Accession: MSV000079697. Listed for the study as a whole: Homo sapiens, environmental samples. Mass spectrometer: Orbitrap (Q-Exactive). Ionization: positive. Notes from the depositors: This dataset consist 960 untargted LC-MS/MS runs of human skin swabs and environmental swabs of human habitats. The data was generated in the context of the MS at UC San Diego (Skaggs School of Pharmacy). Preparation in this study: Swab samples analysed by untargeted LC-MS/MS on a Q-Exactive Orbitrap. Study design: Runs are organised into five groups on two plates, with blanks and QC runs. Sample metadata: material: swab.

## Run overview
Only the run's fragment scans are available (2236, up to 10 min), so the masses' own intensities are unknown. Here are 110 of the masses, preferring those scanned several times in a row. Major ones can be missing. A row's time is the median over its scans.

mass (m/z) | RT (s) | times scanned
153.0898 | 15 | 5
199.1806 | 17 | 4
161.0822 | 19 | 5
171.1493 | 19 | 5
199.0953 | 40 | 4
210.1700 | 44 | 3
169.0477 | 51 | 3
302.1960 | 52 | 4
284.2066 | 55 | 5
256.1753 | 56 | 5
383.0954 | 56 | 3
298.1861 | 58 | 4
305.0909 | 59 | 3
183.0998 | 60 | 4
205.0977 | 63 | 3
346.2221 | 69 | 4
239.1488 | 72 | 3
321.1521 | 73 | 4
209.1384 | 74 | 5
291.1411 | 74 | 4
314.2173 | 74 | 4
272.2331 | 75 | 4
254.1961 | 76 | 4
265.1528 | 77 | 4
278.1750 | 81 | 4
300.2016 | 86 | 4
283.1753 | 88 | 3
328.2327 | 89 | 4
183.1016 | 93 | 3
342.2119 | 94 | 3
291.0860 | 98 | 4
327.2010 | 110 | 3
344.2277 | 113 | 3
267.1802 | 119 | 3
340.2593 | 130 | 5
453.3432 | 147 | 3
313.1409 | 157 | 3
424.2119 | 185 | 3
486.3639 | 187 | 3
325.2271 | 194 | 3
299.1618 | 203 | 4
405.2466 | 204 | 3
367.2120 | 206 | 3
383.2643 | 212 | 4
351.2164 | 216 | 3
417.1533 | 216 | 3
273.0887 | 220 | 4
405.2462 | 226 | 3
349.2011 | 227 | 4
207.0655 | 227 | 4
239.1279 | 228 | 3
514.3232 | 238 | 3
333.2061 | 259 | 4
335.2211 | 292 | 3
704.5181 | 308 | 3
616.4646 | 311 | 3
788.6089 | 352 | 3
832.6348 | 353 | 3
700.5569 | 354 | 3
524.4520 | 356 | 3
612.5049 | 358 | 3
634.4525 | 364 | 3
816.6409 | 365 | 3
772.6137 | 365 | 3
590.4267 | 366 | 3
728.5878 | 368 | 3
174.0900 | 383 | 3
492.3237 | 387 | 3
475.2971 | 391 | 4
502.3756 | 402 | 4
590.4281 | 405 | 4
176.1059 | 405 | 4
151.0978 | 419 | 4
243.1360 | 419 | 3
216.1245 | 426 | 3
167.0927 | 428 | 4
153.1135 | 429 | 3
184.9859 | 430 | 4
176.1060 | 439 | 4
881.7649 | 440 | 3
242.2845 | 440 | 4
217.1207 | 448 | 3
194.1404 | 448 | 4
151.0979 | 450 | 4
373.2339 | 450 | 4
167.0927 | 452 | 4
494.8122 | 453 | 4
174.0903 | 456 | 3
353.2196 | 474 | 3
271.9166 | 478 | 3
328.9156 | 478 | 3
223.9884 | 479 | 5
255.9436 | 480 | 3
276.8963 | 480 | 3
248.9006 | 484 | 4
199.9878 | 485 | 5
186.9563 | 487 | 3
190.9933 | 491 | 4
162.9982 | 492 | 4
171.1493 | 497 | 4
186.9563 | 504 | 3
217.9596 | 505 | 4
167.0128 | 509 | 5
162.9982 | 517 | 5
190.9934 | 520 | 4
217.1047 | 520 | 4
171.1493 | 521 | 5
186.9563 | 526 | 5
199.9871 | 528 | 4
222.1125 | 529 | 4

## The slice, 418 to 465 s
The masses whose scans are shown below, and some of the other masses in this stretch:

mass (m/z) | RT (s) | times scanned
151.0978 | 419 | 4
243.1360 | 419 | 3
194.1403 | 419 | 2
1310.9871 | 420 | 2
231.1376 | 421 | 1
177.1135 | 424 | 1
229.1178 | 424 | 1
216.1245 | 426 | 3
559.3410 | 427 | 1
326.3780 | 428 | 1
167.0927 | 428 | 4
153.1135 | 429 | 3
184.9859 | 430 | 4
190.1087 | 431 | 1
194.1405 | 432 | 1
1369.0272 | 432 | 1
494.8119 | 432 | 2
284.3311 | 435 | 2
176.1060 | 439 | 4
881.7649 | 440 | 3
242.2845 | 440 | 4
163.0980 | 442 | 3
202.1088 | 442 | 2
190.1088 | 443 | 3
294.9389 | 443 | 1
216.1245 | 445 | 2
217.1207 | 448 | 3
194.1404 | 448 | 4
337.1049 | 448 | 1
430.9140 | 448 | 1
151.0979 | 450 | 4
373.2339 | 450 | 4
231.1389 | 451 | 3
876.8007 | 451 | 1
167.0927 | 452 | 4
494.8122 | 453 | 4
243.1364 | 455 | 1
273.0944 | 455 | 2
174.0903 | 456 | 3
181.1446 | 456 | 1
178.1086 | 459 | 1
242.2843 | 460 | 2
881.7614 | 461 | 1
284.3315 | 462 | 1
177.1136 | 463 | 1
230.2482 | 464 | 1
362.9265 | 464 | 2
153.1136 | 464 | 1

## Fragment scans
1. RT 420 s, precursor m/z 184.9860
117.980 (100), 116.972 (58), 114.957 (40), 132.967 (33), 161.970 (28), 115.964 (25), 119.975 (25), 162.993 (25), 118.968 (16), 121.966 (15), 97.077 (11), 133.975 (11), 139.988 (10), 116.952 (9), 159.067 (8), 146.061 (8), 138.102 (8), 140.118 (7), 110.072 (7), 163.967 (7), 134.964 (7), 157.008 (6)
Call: Reads as inorganic or metal-containing ion.

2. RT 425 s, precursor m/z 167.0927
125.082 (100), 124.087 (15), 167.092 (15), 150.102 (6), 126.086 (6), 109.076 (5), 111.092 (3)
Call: Likely formula C7H10N4O ([M+H]+, ion C7H11N4O+). Class: Organonitrogen compounds.
Peak assignments:
- 167.092 = precursor
- 125.082 = C5H9N4+
- 124.087 = C6H10N3+
- 109.076 = C6H9N2+
Chance of each structure for C7H10N4O [M+H]+:
- CC(=O)Nc1nc(C)nc(C)n1 (in silico), p=0.06
- CC(=O)Nc1nnc(C)c(C)n1 (in silico), p=0.05
- N-[6-(methylamino)pyrimidin-4-yl]acetamide, CNc1cc(NC(C)=O)ncn1, p=0.04
- other, p=0.85

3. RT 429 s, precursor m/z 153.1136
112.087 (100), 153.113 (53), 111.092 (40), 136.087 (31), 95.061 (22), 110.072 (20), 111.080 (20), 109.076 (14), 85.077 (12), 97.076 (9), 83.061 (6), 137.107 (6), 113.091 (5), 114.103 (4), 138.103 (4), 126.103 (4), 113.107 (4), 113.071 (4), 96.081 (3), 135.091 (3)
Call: Composition C7H13N4+; not identified further.
Peak assignments:
- 153.113 = precursor
- 136.087 = C7H10N3+
- 114.103 = C5H12N3+
- 112.087 = C5H10N3+
- 111.092 = C6H11N2+
- 110.072 = C5H8N3+
- 109.076 = C6H9N2+
- 97.076 = C5H9N2+
- 95.061 = C5H7N2+
- 85.077 = C4H9N2+
- 83.061 = C4H7N2+

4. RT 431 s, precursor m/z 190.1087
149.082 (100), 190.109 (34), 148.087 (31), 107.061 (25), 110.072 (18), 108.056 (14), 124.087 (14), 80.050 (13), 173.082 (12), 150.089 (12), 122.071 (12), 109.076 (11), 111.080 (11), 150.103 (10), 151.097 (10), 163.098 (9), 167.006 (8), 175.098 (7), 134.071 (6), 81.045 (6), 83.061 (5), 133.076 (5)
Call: Composition C9H12N5+; not identified further.
Peak assignments:
- 190.109 = precursor
- 173.082 = C9H9N4+
- 163.098 = C8H11N4+
- 151.097 = C7H11N4+
- 150.103 = C8H12N3+
- 149.082 = C7H9N4+
- 148.087 = C8H10N3+
- 134.071 = C7H8N3+
- 124.087 = C6H10N3+
- 122.071 = C6H8N3+
- 110.072 = C5H8N3+
- 109.076 = C6H9N2+
- 108.056 = C5H6N3+
- 107.061 = C6H7N2+
- 83.061 = C4H7N2+
- 81.045 = C4H5N2+
- 80.050 = C5H6N+

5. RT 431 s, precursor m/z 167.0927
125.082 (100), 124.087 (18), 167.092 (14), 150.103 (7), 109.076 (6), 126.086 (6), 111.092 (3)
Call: Likely formula C7H10N4O ([M+H]+, ion C7H11N4O+). Class: Organonitrogen compounds.
Peak assignments:
- 167.092 = precursor
- 125.082 = C5H9N4+
- 124.087 = C6H10N3+
- 109.076 = C6H9N2+
Chance of each structure for C7H10N4O [M+H]+:
- CC(=O)Nc1nc(C)nc(C)n1 (in silico), p=0.06
- CC(=O)Nc1nnc(C)c(C)n1 (in silico), p=0.05
- N-[6-(methylamino)pyrimidin-4-yl]acetamide, CNc1cc(NC(C)=O)ncn1, p=0.04
- other, p=0.85

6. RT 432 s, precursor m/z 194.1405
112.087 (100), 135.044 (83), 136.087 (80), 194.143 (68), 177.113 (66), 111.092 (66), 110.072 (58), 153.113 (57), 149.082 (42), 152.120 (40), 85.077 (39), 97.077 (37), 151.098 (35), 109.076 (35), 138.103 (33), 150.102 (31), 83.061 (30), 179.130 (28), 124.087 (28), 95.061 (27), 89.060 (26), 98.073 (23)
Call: Composition C9H16N5+; not identified further.
Peak assignments:
- 194.143 = precursor
- 153.113 = C7H13N4+
- 151.098 = C7H11N4+
- 150.102 = C8H12N3+
- 149.082 = C7H9N4+
- 138.103 = C7H12N3+
- 136.087 = C7H10N3+
- 124.087 = C6H10N3+
- 112.087 = C5H10N3+
- 111.092 = C6H11N2+
- 110.072 = C5H8N3+
- 109.076 = C6H9N2+
- 97.077 = C5H9N2+
- 95.061 = C5H7N2+
- 85.077 = C4H9N2+
- 83.061 = C4H7N2+

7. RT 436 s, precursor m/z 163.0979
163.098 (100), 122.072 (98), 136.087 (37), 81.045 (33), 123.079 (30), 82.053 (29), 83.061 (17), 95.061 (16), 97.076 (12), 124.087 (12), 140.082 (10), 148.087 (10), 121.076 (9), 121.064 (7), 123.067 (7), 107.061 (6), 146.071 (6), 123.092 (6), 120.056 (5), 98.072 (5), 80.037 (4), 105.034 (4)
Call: Composition C8H11N4+; not identified further.
Peak assignments:
- 163.098 = precursor
- 146.071 = C8H8N3+
- 136.087 = C7H10N3+
- 124.087 = C6H10N3+
- 123.092 = C7H11N2+
- 123.079 = C6H9N3+•
- 123.067 = C5H7N4+
- 122.072 = C6H8N3+
- 121.076 = C7H9N2+
- 120.056 = C6H6N3+
- 107.061 = C6H7N2+
- 98.072 = C4H8N3+
- 97.076 = C5H9N2+
- 95.061 = C5H7N2+
- 83.061 = C4H7N2+
- 81.045 = C4H5N2+

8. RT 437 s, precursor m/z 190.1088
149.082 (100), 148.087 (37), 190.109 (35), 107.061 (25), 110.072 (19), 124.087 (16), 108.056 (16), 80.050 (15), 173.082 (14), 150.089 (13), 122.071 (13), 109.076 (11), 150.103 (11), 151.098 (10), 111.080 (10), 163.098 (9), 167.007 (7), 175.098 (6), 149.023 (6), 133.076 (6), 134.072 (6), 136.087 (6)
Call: Composition C9H12N5+; not identified further.
Peak assignments:
- 190.109 = precursor
- 173.082 = C9H9N4+
- 163.098 = C8H11N4+
- 151.098 = C7H11N4+
- 150.103 = C8H12N3+
- 149.082 = C7H9N4+
- 148.087 = C8H10N3+
- 136.087 = C7H10N3+
- 134.072 = C7H8N3+
- 124.087 = C6H10N3+
- 122.071 = C6H8N3+
- 110.072 = C5H8N3+
- 109.076 = C6H9N2+
- 108.056 = C5H6N3+
- 107.061 = C6H7N2+
- 80.050 = C5H6N+

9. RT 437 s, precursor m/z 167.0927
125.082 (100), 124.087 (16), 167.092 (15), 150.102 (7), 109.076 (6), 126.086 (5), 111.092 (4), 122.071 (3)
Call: Likely formula C7H10N4O ([M+H]+, ion C7H11N4O+). Class: Organonitrogen compounds.
Peak assignments:
- 167.092 = precursor
- 125.082 = C5H9N4+
- 124.087 = C6H10N3+
- 109.076 = C6H9N2+
Chance of each structure for C7H10N4O [M+H]+:
- CC(=O)Nc1nc(C)nc(C)n1 (in silico), p=0.06
- CC(=O)Nc1nnc(C)c(C)n1 (in silico), p=0.05
- N-[6-(methylamino)pyrimidin-4-yl]acetamide, CNc1cc(NC(C)=O)ncn1, p=0.04
- other, p=0.85

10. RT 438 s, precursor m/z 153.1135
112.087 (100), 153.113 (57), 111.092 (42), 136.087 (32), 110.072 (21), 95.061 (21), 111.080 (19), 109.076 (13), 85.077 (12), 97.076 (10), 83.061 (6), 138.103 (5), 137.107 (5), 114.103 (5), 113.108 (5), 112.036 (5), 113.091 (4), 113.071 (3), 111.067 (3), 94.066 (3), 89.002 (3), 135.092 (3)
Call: Composition C7H13N4+; not identified further.
Peak assignments:
- 153.113 = precursor
- 136.087 = C7H10N3+
- 114.103 = C5H12N3+
- 113.108 = C6H13N2+
- 112.087 = C5H10N3+
- 111.092 = C6H11N2+
- 110.072 = C5H8N3+
- 109.076 = C6H9N2+
- 97.076 = C5H9N2+
- 95.061 = C5H7N2+
- 85.077 = C4H9N2+
- 83.061 = C4H7N2+

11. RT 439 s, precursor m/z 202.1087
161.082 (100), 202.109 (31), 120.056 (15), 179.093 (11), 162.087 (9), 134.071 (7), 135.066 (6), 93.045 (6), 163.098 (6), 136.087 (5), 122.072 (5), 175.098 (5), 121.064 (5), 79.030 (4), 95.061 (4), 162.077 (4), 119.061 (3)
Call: Composition C10H12N5+; not identified further.
Peak assignments:
- 202.109 = precursor
- 175.098 = C9H11N4+
- 163.098 = C8H11N4+
- 161.082 = C8H9N4+
- 136.087 = C7H10N3+
- 135.066 = C6H7N4+
- 134.071 = C7H8N3+
- 122.072 = C6H8N3+
- 120.056 = C6H6N3+
- 93.045 = C5H5N2+
- 79.030 = C4H3N2+

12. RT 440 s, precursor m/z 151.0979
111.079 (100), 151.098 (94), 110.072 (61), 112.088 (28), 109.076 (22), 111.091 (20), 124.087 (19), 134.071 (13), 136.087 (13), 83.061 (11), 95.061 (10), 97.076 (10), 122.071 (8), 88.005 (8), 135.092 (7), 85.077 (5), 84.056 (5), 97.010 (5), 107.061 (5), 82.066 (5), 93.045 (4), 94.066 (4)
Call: Composition C7H11N4+; not identified further.
Peak assignments:
- 151.098 = precursor
- 134.071 = C7H8N3+
- 124.087 = C6H10N3+
- 122.071 = C6H8N3+
- 112.088 = C5H10N3+
- 111.091 = C6H11N2+
- 110.072 = C5H8N3+
- 109.076 = C6H9N2+
- 107.061 = C6H7N2+
- 97.076 = C5H9N2+
- 95.061 = C5H7N2+
- 94.066 = C6H8N+
- 93.045 = C5H5N2+
- 85.077 = C4H9N2+
- 84.056 = C3H6N3+
- 83.061 = C4H7N2+
- 82.066 = C5H8N+

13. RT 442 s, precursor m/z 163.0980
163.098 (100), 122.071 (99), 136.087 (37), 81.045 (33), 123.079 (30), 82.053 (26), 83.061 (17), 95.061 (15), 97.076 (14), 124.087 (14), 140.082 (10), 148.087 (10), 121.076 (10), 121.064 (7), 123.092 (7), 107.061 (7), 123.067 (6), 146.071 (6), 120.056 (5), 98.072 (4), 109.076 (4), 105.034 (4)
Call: Composition C8H11N4+; not identified further.
Peak assignments:
- 163.098 = precursor
- 146.071 = C8H8N3+
- 136.087 = C7H10N3+
- 124.087 = C6H10N3+
- 123.092 = C7H11N2+
- 123.079 = C6H9N3+•
- 123.067 = C5H7N4+
- 122.071 = C6H8N3+
- 121.076 = C7H9N2+
- 120.056 = C6H6N3+
- 109.076 = C6H9N2+
- 107.061 = C6H7N2+
- 98.072 = C4H8N3+
- 97.076 = C5H9N2+
- 95.061 = C5H7N2+
- 83.061 = C4H7N2+
- 81.045 = C4H5N2+

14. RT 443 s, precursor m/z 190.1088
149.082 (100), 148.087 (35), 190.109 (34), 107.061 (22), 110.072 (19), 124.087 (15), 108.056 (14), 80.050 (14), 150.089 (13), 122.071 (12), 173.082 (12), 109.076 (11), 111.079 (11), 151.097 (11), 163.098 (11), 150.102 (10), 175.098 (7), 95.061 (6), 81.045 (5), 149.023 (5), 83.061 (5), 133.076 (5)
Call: Composition C9H12N5+; not identified further.
Peak assignments:
- 190.109 = precursor
- 173.082 = C9H9N4+
- 163.098 = C8H11N4+
- 151.097 = C7H11N4+
- 150.102 = C8H12N3+
- 149.082 = C7H9N4+
- 148.087 = C8H10N3+
- 124.087 = C6H10N3+
- 122.071 = C6H8N3+
- 110.072 = C5H8N3+
- 109.076 = C6H9N2+
- 108.056 = C5H6N3+
- 107.061 = C6H7N2+
- 95.061 = C5H7N2+
- 83.061 = C4H7N2+
- 81.045 = C4H5N2+
- 80.050 = C5H6N+

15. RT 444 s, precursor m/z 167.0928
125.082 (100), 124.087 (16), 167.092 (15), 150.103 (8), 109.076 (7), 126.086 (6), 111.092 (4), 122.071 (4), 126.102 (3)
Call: Likely formula C7H10N4O ([M+H]+, ion C7H11N4O+). Class: Organonitrogen compounds.
Peak assignments:
- 167.092 = precursor
- 125.082 = C5H9N4+
- 124.087 = C6H10N3+
- 109.076 = C6H9N2+
Chance of each structure for C7H10N4O [M+H]+:
- CC(=O)Nc1nc(C)nc(C)n1 (in silico), p=0.06
- CC(=O)Nc1nnc(C)c(C)n1 (in silico), p=0.05
- N-[6-(methylamino)pyrimidin-4-yl]acetamide, CNc1cc(NC(C)=O)ncn1, p=0.04
- other, p=0.85

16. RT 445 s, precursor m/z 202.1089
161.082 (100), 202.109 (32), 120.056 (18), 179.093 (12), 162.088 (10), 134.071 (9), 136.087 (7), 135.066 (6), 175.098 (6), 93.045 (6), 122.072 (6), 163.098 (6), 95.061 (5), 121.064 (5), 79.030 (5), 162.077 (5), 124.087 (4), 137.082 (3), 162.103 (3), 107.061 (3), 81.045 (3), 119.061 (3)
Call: Composition C10H12N5+; not identified further.
Peak assignments:
- 202.109 = precursor
- 175.098 = C9H11N4+
- 163.098 = C8H11N4+
- 162.077 = C7H8N5+
- 161.082 = C8H9N4+
- 136.087 = C7H10N3+
- 135.066 = C6H7N4+
- 134.071 = C7H8N3+
- 122.072 = C6H8N3+
- 120.056 = C6H6N3+
- 95.061 = C5H7N2+
- 93.045 = C5H5N2+
- 79.030 = C4H3N2+

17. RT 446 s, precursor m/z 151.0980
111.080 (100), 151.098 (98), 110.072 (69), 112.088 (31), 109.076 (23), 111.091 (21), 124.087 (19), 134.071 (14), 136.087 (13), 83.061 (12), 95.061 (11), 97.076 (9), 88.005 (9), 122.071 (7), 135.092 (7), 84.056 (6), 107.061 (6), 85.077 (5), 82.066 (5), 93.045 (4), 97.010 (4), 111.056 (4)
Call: Composition C7H11N4+; not identified further.
Peak assignments:
- 151.098 = precursor
- 134.071 = C7H8N3+
- 124.087 = C6H10N3+
- 122.071 = C6H8N3+
- 112.088 = C5H10N3+
- 111.091 = C6H11N2+
- 110.072 = C5H8N3+
- 109.076 = C6H9N2+
- 107.061 = C6H7N2+
- 97.076 = C5H9N2+
- 95.061 = C5H7N2+
- 93.045 = C5H5N2+
- 85.077 = C4H9N2+
- 84.056 = C3H6N3+
- 83.061 = C4H7N2+
- 82.066 = C5H8N+

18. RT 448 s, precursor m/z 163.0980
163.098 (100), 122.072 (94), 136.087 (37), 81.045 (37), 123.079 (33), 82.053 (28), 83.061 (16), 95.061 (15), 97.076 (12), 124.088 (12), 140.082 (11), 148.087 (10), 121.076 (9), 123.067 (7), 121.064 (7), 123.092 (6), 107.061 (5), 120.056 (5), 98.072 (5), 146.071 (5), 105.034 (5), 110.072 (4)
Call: Composition C8H11N4+; not identified further.
Peak assignments:
- 163.098 = precursor
- 146.071 = C8H8N3+
- 136.087 = C7H10N3+
- 124.088 = C6H10N3+
- 123.092 = C7H11N2+
- 123.079 = C6H9N3+•
- 123.067 = C5H7N4+
- 122.072 = C6H8N3+
- 121.076 = C7H9N2+
- 120.056 = C6H6N3+
- 110.072 = C5H8N3+
- 107.061 = C6H7N2+
- 98.072 = C4H8N3+
- 97.076 = C5H9N2+
- 95.061 = C5H7N2+
- 83.061 = C4H7N2+
- 81.045 = C4H5N2+

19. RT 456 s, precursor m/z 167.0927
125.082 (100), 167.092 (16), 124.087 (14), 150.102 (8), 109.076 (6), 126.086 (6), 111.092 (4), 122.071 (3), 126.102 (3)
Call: Likely formula C7H10N4O ([M+H]+, ion C7H11N4O+). Class: Organonitrogen compounds.
Peak assignments:
- 167.092 = precursor
- 125.082 = C5H9N4+
- 124.087 = C6H10N3+
- 109.076 = C6H9N2+
Chance of each structure for C7H10N4O [M+H]+:
- CC(=O)Nc1nc(C)nc(C)n1 (in silico), p=0.06
- CC(=O)Nc1nnc(C)c(C)n1 (in silico), p=0.05
- N-[6-(methylamino)pyrimidin-4-yl]acetamide, CNc1cc(NC(C)=O)ncn1, p=0.04
- other, p=0.85

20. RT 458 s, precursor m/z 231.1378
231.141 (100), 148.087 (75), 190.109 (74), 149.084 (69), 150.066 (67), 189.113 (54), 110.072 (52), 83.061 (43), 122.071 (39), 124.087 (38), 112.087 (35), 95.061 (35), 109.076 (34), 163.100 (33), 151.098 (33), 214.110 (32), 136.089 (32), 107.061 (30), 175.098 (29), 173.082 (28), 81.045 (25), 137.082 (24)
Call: By mass alone: 124.087 C6H10N3+, 112.087 C5H10N3+, 110.072 C5H8N3+, 109.076 C6H9N2+, 95.061 C5H7N2+, 83.061 C4H7N2+, 81.045 C4H5N2+. Often a marker: 110.072 (histidine immonium); isomers are possible.

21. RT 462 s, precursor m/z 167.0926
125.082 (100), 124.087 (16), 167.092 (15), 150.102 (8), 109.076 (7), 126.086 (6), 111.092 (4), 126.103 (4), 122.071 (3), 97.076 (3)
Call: Likely formula C7H10N4O ([M+H]+, ion C7H11N4O+). Class: Organonitrogen compounds.
Peak assignments:
- 167.092 = precursor
- 125.082 = C5H9N4+
- 124.087 = C6H10N3+
- 111.092 = C6H11N2+
- 109.076 = C6H9N2+
Chance of each structure for C7H10N4O [M+H]+:
- CC(=O)Nc1nc(C)nc(C)n1 (in silico), p=0.06
- CC(=O)Nc1nnc(C)c(C)n1 (in silico), p=0.05
- N-[6-(methylamino)pyrimidin-4-yl]acetamide, CNc1cc(NC(C)=O)ncn1, p=0.04
- other, p=0.85

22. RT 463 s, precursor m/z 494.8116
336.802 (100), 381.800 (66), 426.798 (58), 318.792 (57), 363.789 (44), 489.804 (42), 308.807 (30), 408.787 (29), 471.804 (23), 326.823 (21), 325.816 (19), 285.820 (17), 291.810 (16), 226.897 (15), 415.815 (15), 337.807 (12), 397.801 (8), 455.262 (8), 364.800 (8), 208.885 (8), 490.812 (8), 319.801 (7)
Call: Reads as inorganic or metal-containing ion.

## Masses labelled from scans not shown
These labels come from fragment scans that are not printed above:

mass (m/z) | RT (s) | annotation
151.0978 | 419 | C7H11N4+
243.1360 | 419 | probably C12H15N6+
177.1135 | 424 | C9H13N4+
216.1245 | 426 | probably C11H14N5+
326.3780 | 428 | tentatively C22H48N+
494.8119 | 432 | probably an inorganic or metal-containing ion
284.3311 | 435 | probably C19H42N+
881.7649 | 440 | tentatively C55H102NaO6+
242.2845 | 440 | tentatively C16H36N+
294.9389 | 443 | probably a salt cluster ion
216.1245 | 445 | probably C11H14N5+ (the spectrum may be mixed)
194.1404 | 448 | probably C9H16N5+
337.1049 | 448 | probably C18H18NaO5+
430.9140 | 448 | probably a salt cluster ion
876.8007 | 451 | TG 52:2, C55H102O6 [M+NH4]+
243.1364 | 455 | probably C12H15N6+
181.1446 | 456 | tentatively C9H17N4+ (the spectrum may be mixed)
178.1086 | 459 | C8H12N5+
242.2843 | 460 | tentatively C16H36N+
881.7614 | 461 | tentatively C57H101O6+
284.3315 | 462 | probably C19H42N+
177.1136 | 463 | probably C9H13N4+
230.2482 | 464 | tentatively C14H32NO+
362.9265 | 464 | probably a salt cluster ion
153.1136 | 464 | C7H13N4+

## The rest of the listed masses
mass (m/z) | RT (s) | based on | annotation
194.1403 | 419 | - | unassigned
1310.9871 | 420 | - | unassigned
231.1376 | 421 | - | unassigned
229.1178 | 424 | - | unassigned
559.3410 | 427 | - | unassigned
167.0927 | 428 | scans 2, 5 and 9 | probably C7H10N4O [M+H]+
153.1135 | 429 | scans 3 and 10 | C7H13N4+
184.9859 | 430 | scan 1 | probably an inorganic or metal-containing ion
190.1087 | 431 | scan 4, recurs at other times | C9H12N5+ (perhaps background, or a peak's tail)
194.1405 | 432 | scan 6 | C9H16N5+
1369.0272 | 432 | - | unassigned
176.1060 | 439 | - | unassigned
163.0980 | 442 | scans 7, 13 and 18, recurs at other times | C8H11N4+ (perhaps background, or a peak's tail)
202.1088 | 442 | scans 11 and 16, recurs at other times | C10H12N5+ (perhaps background, or a peak's tail)
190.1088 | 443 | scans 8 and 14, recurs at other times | C9H12N5+ (perhaps background, or a peak's tail)
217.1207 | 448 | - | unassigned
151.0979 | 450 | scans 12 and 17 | C7H11N4+
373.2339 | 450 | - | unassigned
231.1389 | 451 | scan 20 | unassigned
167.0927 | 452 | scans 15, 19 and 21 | probably C7H10N4O [M+H]+
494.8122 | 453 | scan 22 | probably an inorganic or metal-containing ion
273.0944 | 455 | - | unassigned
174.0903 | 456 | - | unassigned